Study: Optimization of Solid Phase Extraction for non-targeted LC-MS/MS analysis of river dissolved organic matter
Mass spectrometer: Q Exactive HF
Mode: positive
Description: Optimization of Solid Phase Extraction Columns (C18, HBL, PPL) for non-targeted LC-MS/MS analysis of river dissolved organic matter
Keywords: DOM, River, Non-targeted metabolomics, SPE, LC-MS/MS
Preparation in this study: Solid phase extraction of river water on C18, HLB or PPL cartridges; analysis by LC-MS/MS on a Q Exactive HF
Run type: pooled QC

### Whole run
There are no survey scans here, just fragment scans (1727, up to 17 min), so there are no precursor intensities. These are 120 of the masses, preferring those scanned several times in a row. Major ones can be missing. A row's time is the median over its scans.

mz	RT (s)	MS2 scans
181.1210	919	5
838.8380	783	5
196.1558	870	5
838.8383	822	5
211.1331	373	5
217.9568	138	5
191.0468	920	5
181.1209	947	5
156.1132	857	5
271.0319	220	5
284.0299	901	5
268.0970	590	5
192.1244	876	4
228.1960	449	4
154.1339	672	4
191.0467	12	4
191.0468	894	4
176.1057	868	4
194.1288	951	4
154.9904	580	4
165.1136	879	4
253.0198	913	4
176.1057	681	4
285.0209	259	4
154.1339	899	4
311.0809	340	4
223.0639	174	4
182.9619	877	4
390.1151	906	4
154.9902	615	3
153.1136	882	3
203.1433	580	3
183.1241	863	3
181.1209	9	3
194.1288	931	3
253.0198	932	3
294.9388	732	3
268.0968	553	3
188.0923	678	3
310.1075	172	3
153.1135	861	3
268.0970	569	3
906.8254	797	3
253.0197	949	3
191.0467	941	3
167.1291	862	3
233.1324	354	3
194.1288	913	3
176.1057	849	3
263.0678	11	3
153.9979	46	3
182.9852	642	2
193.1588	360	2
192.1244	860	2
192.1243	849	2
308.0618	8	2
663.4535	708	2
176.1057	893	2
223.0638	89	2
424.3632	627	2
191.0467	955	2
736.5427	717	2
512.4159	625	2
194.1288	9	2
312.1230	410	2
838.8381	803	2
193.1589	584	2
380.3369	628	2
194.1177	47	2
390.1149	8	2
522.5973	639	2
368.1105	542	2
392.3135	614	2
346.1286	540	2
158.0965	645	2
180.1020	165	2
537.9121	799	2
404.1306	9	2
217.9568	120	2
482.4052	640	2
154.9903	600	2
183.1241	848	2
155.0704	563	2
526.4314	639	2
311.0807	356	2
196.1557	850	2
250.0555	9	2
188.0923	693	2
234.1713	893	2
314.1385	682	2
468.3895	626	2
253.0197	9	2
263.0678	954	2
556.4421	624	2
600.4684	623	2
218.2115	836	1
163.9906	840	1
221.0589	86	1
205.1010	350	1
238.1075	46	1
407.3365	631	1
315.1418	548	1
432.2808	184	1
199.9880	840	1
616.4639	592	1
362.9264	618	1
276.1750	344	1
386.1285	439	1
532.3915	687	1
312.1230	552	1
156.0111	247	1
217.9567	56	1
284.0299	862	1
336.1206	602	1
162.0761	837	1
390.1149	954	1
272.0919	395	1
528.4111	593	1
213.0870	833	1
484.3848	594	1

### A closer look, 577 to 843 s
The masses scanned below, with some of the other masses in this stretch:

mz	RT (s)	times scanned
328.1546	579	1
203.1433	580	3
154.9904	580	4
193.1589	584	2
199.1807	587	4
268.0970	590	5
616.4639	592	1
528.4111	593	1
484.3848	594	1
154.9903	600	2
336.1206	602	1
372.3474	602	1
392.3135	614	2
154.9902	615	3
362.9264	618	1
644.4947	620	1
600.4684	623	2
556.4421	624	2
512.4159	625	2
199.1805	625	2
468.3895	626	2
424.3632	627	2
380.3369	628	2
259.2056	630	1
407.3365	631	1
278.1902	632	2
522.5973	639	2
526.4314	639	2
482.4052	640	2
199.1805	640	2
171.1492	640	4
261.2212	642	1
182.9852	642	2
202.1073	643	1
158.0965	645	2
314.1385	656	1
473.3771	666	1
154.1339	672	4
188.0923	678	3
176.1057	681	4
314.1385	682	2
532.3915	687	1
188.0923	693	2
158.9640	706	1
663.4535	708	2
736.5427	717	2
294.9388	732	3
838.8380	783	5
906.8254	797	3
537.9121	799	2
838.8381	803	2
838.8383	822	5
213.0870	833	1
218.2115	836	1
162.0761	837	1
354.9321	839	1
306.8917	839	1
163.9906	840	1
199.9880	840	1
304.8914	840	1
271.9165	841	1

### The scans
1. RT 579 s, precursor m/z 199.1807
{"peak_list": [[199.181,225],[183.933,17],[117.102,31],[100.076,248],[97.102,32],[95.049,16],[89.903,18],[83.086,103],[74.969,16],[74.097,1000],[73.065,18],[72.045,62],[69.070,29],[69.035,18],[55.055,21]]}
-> Ion C11H23N2O+, likely [M+H]+ of C11H22N2O; structure open. Likely class: Organic carbonic acids and derivatives.
Peak formulas, by exact mass:
  199.181 C11H23N2O+ (precursor)
  100.076 C5H10NO+ loss of C6H13N
  83.086 C6H11+
  74.097 C4H12N+
  72.045 C3H6NO+
Possible structures for C11H22N2O [M+H]+ (probability):
  3-cyclohexyl-1,1-diethylurea, CCN(CC)C(=O)NC1CCCCC1, p=20%
  none of these, p=80%

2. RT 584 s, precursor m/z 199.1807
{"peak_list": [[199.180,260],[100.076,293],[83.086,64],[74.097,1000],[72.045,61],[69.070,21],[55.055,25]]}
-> Ion C11H23N2O+, likely [M+H]+ of C11H22N2O; structure open.
Peak formulas, by exact mass:
  199.180 C11H23N2O+ (precursor)
  100.076 C5H10NO+ loss of C6H13N
  83.086 C6H11+
  74.097 C4H12N+
  72.045 C3H6NO+
Possible structures for C11H22N2O [M+H]+ (probability):
  3-cyclohexyl-1,1-diethylurea, CCN(CC)C(=O)NC1CCCCC1, p=20%
  none of these, p=80%

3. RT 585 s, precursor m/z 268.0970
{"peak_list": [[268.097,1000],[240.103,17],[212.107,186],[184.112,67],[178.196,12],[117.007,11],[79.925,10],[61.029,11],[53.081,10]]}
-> Ion formula C16H14NO3+; adduct and structure open. Likely class: Coumarins and derivatives.
Peak formulas, by exact mass:
  268.097 C16H14NO3+ (precursor)
  240.103 C15H14NO2+ loss of CO
  212.107 C14H14NO+ loss of C2O2
  184.112 C13H14N+ loss of C3O3
  61.029 C2H5O2+

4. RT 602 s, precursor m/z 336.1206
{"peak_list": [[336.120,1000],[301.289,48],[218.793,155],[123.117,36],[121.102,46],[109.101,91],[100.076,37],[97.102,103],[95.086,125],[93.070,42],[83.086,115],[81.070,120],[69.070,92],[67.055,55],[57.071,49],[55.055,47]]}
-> Best ion formula, uncertain: C18H19NNaO4+. This ion alone may not settle the call.
Peak formulas, by exact mass:
  336.120 C18H19NNaO4+ (precursor)
  123.117 C9H15+
  121.102 C9H13+
  109.101 C8H13+
  100.076 C5H10NO+
  97.102 C7H13+
  95.086 C7H11+
  93.070 C7H9+
  83.086 C6H11+
  81.070 C6H9+
  69.070 C5H9+
  67.055 C5H7+
  57.071 C4H9+
  55.055 C4H7+

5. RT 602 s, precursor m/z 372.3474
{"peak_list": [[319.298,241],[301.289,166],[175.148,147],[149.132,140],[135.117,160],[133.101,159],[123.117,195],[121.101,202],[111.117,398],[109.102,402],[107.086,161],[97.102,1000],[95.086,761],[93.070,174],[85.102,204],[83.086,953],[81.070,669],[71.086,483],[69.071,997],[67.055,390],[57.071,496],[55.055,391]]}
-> Ion formula C22H46NO3+; adduct and structure open.
Peak formulas, by exact mass:
  301.289 C22H37+
  175.148 C13H19+
  149.132 C11H17+
  135.117 C10H15+
  133.101 C10H13+
  123.117 C9H15+
  121.101 C9H13+
  111.117 C8H15+
  109.102 C8H13+
  107.086 C8H11+
  97.102 C7H13+
  95.086 C7H11+
  93.070 C7H9+
  85.102 C6H13+
  83.086 C6H11+
  81.070 C6H9+
  71.086 C5H11+
  69.071 C5H9+
  67.055 C5H7+
  57.071 C4H9+
  55.055 C4H7+

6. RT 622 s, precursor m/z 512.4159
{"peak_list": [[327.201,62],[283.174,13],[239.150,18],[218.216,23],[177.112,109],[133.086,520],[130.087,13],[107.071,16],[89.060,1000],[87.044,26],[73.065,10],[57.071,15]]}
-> Ion C26H58NO8+, likely [M+NH4]+ of C26H54O8; structure open. Likely class: Organooxygen compounds.
Peak formulas, by exact mass:
  327.201 C14H31O8+
  177.112 C8H17O4+
  133.086 C6H13O3+
  89.060 C4H9O2+

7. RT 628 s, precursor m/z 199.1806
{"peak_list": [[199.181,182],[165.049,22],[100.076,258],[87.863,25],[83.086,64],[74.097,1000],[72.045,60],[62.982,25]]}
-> Ion C11H23N2O+, likely [M+H]+ of C11H22N2O; structure open. Likely class: Organic carbonic acids and derivatives.
Peak formulas, by exact mass:
  199.181 C11H23N2O+ (precursor)
  100.076 C5H10NO+ loss of C6H13N
  83.086 C6H11+
  74.097 C4H12N+
  72.045 C3H6NO+
Possible structures for C11H22N2O [M+H]+ (probability):
  3-cyclohexyl-1,1-diethylurea, CCN(CC)C(=O)NC1CCCCC1, p=20%
  none of these, p=80%

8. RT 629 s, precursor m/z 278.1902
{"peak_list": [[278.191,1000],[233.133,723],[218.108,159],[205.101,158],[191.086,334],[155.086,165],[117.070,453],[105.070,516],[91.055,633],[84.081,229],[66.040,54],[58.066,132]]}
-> Neutral formula C20H23N ([M+H]+); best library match Amitriptyline, SMILES CN(C)CCC=C1c2ccccc2CCc2ccccc21.
Peak formulas, by exact mass:
  278.191 C20H24N+ (precursor)
  233.133 C18H17+ loss of C2H7N
  218.108 C17H14+•
  205.101 C16H13+ (*C=C1c2ccccc2CCc2ccccc21)
  191.086 C15H11+ loss of C5H13N
  155.086 C12H11+
  117.070 C9H9+
  105.070 C8H9+
  91.055 C7H7+ benzyl/tropylium
  84.081 C5H10N+
  58.066 C3H8N+ dimethyliminium

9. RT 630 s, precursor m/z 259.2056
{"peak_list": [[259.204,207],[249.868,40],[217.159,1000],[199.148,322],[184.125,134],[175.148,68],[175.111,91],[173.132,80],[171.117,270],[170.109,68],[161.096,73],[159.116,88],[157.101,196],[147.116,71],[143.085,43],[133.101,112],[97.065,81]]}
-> Ion formula C18H27O+; adduct and structure open.
Peak formulas, by exact mass:
  259.204 C18H27O+ (precursor)
  217.159 C15H21O+ loss of C3H6
  199.148 C15H19+ loss of C3H8O
  184.125 C14H16+•
  175.148 C13H19+ loss of C5H8O
  173.132 C13H17+ loss of C5H10O
  171.117 C13H15+ loss of C5H12O
  161.096 C11H13O+ loss of C7H14
  159.116 C12H15+
  157.101 C12H13+
  147.116 C11H15+
  143.085 C11H11+
  133.101 C10H13+
  97.065 C6H9O+

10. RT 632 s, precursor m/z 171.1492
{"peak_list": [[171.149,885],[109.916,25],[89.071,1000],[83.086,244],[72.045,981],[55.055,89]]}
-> Ion C9H19N2O+, likely [M+H]+ of C9H18N2O; structure open.
Peak formulas, by exact mass:
  171.149 C9H19N2O+ (precursor)
  89.071 C3H9N2O+ loss of C6H10
  83.086 C6H11+ loss of C3H8N2O
  72.045 C3H6NO+ loss of C6H13N
  55.055 C4H7+
Possible structures for C9H18N2O [M+H]+ (probability):
  3-Cyclohexyl-1,1-dimethylurea, CN(C)C(=O)NC1CCCCC1, p=24%
  none of these, p=76%

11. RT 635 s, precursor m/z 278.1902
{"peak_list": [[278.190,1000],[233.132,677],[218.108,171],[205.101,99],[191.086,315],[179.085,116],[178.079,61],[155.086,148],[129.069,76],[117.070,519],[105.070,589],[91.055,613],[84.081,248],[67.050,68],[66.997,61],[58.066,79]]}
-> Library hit: Amitriptyline; C20H23N; [M+H]+; CN(C)CCC=C1c2ccccc2CCc2ccccc21.
Peak formulas, by exact mass:
  278.190 C20H24N+ (precursor)
  233.132 C18H17+ loss of C2H7N
  205.101 C16H13+ (*C=C1c2ccccc2CCc2ccccc21)
  191.086 C15H11+ loss of C5H13N
  179.085 C14H11+ loss of C6H13N
  155.086 C12H11+
  129.069 C10H9+
  117.070 C9H9+
  105.070 C8H9+
  91.055 C7H7+ benzyl/tropylium
  84.081 C5H10N+
  58.066 C3H8N+ dimethyliminium

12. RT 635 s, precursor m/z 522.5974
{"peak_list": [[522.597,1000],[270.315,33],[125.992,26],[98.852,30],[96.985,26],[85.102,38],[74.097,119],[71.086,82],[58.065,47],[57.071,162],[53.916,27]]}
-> Ion formula C36H76N+; adduct and structure open. Likely class: Organonitrogen compounds.
Peak formulas, by exact mass:
  522.597 C36H76N+ (precursor)
  270.315 C18H40N+
  85.102 C6H13+
  74.097 C4H12N+
  71.086 C5H11+
  58.065 C3H8N+
  57.071 C4H9+

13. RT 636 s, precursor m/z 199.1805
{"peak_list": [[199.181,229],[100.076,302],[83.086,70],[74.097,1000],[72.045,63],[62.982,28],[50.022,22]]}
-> Ion C11H23N2O+, likely [M+H]+ of C11H22N2O; structure open. Likely class: Organic carbonic acids and derivatives.
Peak formulas, by exact mass:
  199.181 C11H23N2O+ (precursor)
  100.076 C5H10NO+ loss of C6H13N
  83.086 C6H11+
  74.097 C4H12N+
  72.045 C3H6NO+
Possible structures for C11H22N2O [M+H]+ (probability):
  3-cyclohexyl-1,1-diethylurea, CCN(CC)C(=O)NC1CCCCC1, p=20%
  none of these, p=80%

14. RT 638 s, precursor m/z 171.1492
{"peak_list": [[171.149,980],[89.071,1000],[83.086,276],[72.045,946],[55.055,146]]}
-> Ion C9H19N2O+, likely [M+H]+ of C9H18N2O; structure open.
Peak formulas, by exact mass:
  171.149 C9H19N2O+ (precursor)
  89.071 C3H9N2O+ loss of C6H10
  83.086 C6H11+ loss of C3H8N2O
  72.045 C3H6NO+ loss of C6H13N
  55.055 C4H7+
Possible structures for C9H18N2O [M+H]+ (probability):
  3-Cyclohexyl-1,1-dimethylurea, CN(C)C(=O)NC1CCCCC1, p=24%
  none of these, p=76%

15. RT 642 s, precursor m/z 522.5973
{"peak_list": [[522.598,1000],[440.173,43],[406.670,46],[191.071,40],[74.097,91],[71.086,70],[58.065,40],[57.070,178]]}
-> Ion formula C36H76N+; adduct and structure open.
Peak formulas, by exact mass:
  522.598 C36H76N+ (precursor)
  74.097 C4H12N+
  71.086 C5H11+
  58.065 C3H8N+
  57.070 C4H9+

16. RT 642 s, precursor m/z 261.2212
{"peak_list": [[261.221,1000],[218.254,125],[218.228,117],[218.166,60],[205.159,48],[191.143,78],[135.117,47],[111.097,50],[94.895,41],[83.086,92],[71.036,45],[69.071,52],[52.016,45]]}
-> Best ion formula, uncertain: C18H29O+.

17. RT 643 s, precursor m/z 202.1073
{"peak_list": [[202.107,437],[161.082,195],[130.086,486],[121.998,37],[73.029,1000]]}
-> Ion formula C9H16NO4+; adduct and structure open. Likely class: Carboxylic acids and derivatives.
Peak formulas, by exact mass:
  202.107 C9H16NO4+ (precursor)
  161.082 C7H13O4+ loss of C2H3N
  130.086 C6H12NO2+ loss of C3H4O2
  73.029 C3H5O2+

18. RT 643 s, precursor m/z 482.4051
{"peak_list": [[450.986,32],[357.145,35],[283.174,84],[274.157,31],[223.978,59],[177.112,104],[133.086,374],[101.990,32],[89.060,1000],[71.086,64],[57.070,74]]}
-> Ion C25H56NO7+, likely [M+NH4]+ of C25H52O7; structure open.
Peak formulas, by exact mass:
  71.086 C5H11+
  57.070 C4H9+
Possible structures for C25H52O7 [M+NH4]+ (probability):
  CCCCCCCCCCCCCOCCOCCOCCOCCOCCOCCO, p=28%
  CCCCCCCCCCCC(C)OCCOCCOCCOCCOCCOCCO (in silico), p=6%
  none of these, p=66%

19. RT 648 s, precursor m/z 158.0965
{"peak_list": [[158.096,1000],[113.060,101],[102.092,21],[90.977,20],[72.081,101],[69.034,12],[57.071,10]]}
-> No formula scored well. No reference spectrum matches.

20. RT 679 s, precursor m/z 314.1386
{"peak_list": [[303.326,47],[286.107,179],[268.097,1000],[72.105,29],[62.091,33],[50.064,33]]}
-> Best structure, with high confidence: Coumarin 314, CCOC(=O)c1cc2cc3c4c(c2oc1=O)CCCN4CCC3 (C18H19NO4, [M+H]+). Likely class: Coumarins and derivatives.
Peak formulas, by exact mass:
  268.097 C16H14NO3+ loss of C2H6O
Possible structures for C18H19NO4 [M+H]+ (probability):
  Coumarin 314, CCOC(=O)c1cc2cc3c4c(c2oc1=O)CCCN4CCC3, p=93%
  none of these, p=7%

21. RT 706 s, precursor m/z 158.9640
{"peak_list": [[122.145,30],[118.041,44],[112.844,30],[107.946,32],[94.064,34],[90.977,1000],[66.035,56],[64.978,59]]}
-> Reads as salt cluster ion.

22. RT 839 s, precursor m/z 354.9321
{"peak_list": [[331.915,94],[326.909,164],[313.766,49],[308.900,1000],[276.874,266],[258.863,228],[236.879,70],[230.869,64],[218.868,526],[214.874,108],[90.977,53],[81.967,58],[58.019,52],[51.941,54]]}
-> Reads as inorganic or metal-containing ion.

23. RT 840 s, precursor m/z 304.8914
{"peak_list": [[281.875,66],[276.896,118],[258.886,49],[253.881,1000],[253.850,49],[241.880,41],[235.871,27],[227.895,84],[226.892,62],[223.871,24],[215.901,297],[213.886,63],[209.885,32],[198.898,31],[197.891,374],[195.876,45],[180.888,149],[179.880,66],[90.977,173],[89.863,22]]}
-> Reads as inorganic or metal-containing ion.

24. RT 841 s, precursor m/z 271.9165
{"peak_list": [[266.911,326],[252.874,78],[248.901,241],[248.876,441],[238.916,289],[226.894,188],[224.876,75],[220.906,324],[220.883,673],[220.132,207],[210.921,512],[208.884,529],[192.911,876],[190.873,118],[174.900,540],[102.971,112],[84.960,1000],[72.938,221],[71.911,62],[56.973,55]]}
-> Reads as inorganic or metal-containing ion.

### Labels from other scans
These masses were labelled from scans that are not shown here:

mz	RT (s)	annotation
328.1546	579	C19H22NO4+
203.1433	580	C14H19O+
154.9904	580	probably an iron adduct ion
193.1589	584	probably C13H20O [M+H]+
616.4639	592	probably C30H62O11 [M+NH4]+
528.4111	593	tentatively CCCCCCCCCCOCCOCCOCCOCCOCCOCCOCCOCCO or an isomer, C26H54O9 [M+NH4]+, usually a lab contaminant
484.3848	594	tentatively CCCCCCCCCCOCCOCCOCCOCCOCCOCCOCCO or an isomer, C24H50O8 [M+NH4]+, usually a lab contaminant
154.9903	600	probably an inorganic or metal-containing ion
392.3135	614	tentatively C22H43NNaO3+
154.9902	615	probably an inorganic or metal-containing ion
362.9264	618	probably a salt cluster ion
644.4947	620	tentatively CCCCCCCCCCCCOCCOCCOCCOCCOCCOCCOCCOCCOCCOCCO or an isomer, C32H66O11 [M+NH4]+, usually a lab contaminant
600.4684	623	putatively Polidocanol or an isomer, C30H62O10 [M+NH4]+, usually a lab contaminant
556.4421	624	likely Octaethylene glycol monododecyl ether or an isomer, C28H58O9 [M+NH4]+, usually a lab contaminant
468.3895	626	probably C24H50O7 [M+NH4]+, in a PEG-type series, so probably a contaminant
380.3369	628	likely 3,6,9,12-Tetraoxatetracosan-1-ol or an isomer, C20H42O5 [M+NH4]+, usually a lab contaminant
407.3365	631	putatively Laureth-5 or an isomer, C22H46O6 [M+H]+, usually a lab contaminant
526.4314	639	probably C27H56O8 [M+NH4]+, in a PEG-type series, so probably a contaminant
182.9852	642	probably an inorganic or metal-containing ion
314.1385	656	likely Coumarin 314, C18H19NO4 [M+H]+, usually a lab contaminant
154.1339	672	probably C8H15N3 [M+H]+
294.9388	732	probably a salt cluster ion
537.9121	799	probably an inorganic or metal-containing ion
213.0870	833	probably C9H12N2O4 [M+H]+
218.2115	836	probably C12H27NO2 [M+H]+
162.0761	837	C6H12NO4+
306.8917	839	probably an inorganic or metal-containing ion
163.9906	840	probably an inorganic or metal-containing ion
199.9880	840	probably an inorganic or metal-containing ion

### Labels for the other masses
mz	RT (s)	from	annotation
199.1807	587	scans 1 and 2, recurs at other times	probably C11H22N2O [M+H]+ (perhaps background, or a peak's tail)
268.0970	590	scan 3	C16H14NO3+
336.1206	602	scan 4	tentatively C18H19NNaO4+
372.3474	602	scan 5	C22H46NO3+
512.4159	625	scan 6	probably C26H54O8 [M+NH4]+, in a PEG-type series, so probably a contaminant
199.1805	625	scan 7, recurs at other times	probably C11H22N2O [M+H]+ (perhaps background, or a peak's tail)
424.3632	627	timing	probably [M+NH4]+ of the molecule that gives 407.3365 (putatively Laureth-5 or an isomer), usually a lab contaminant
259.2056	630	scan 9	C18H27O+
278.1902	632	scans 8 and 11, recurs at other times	putatively Amitriptyline, C20H23N [M+H]+ (perhaps background, or a peak's tail)
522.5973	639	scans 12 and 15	C36H76N+
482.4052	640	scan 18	probably C25H52O7 [M+NH4]+, in a PEG-type series, so probably a contaminant
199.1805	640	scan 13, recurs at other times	probably C11H22N2O [M+H]+ (perhaps background, or a peak's tail)
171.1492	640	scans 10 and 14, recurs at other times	probably C9H18N2O [M+H]+ (perhaps background, or a peak's tail)
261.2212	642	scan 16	tentatively C18H29O+
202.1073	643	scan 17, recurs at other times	C9H16NO4+ (perhaps background, or a peak's tail)
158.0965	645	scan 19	unknown
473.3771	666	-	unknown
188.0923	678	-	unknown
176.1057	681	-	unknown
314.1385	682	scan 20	Coumarin 314, C18H19NO4 [M+H]+, usually a lab contaminant
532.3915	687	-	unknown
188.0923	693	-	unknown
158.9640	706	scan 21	probably a salt cluster ion
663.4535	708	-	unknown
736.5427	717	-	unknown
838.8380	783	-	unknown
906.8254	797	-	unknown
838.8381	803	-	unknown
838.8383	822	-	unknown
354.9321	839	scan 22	probably an inorganic or metal-containing ion
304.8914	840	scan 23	probably an inorganic or metal-containing ion
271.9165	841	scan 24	probably an inorganic or metal-containing ion

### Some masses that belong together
- At 631 s, 2 masses probably come from one molecule, putatively Laureth-5 or an isomer (C22H46O6), usually a lab contaminant: 407.3365 [M+H]+ and 424.3632 [M+NH4]+.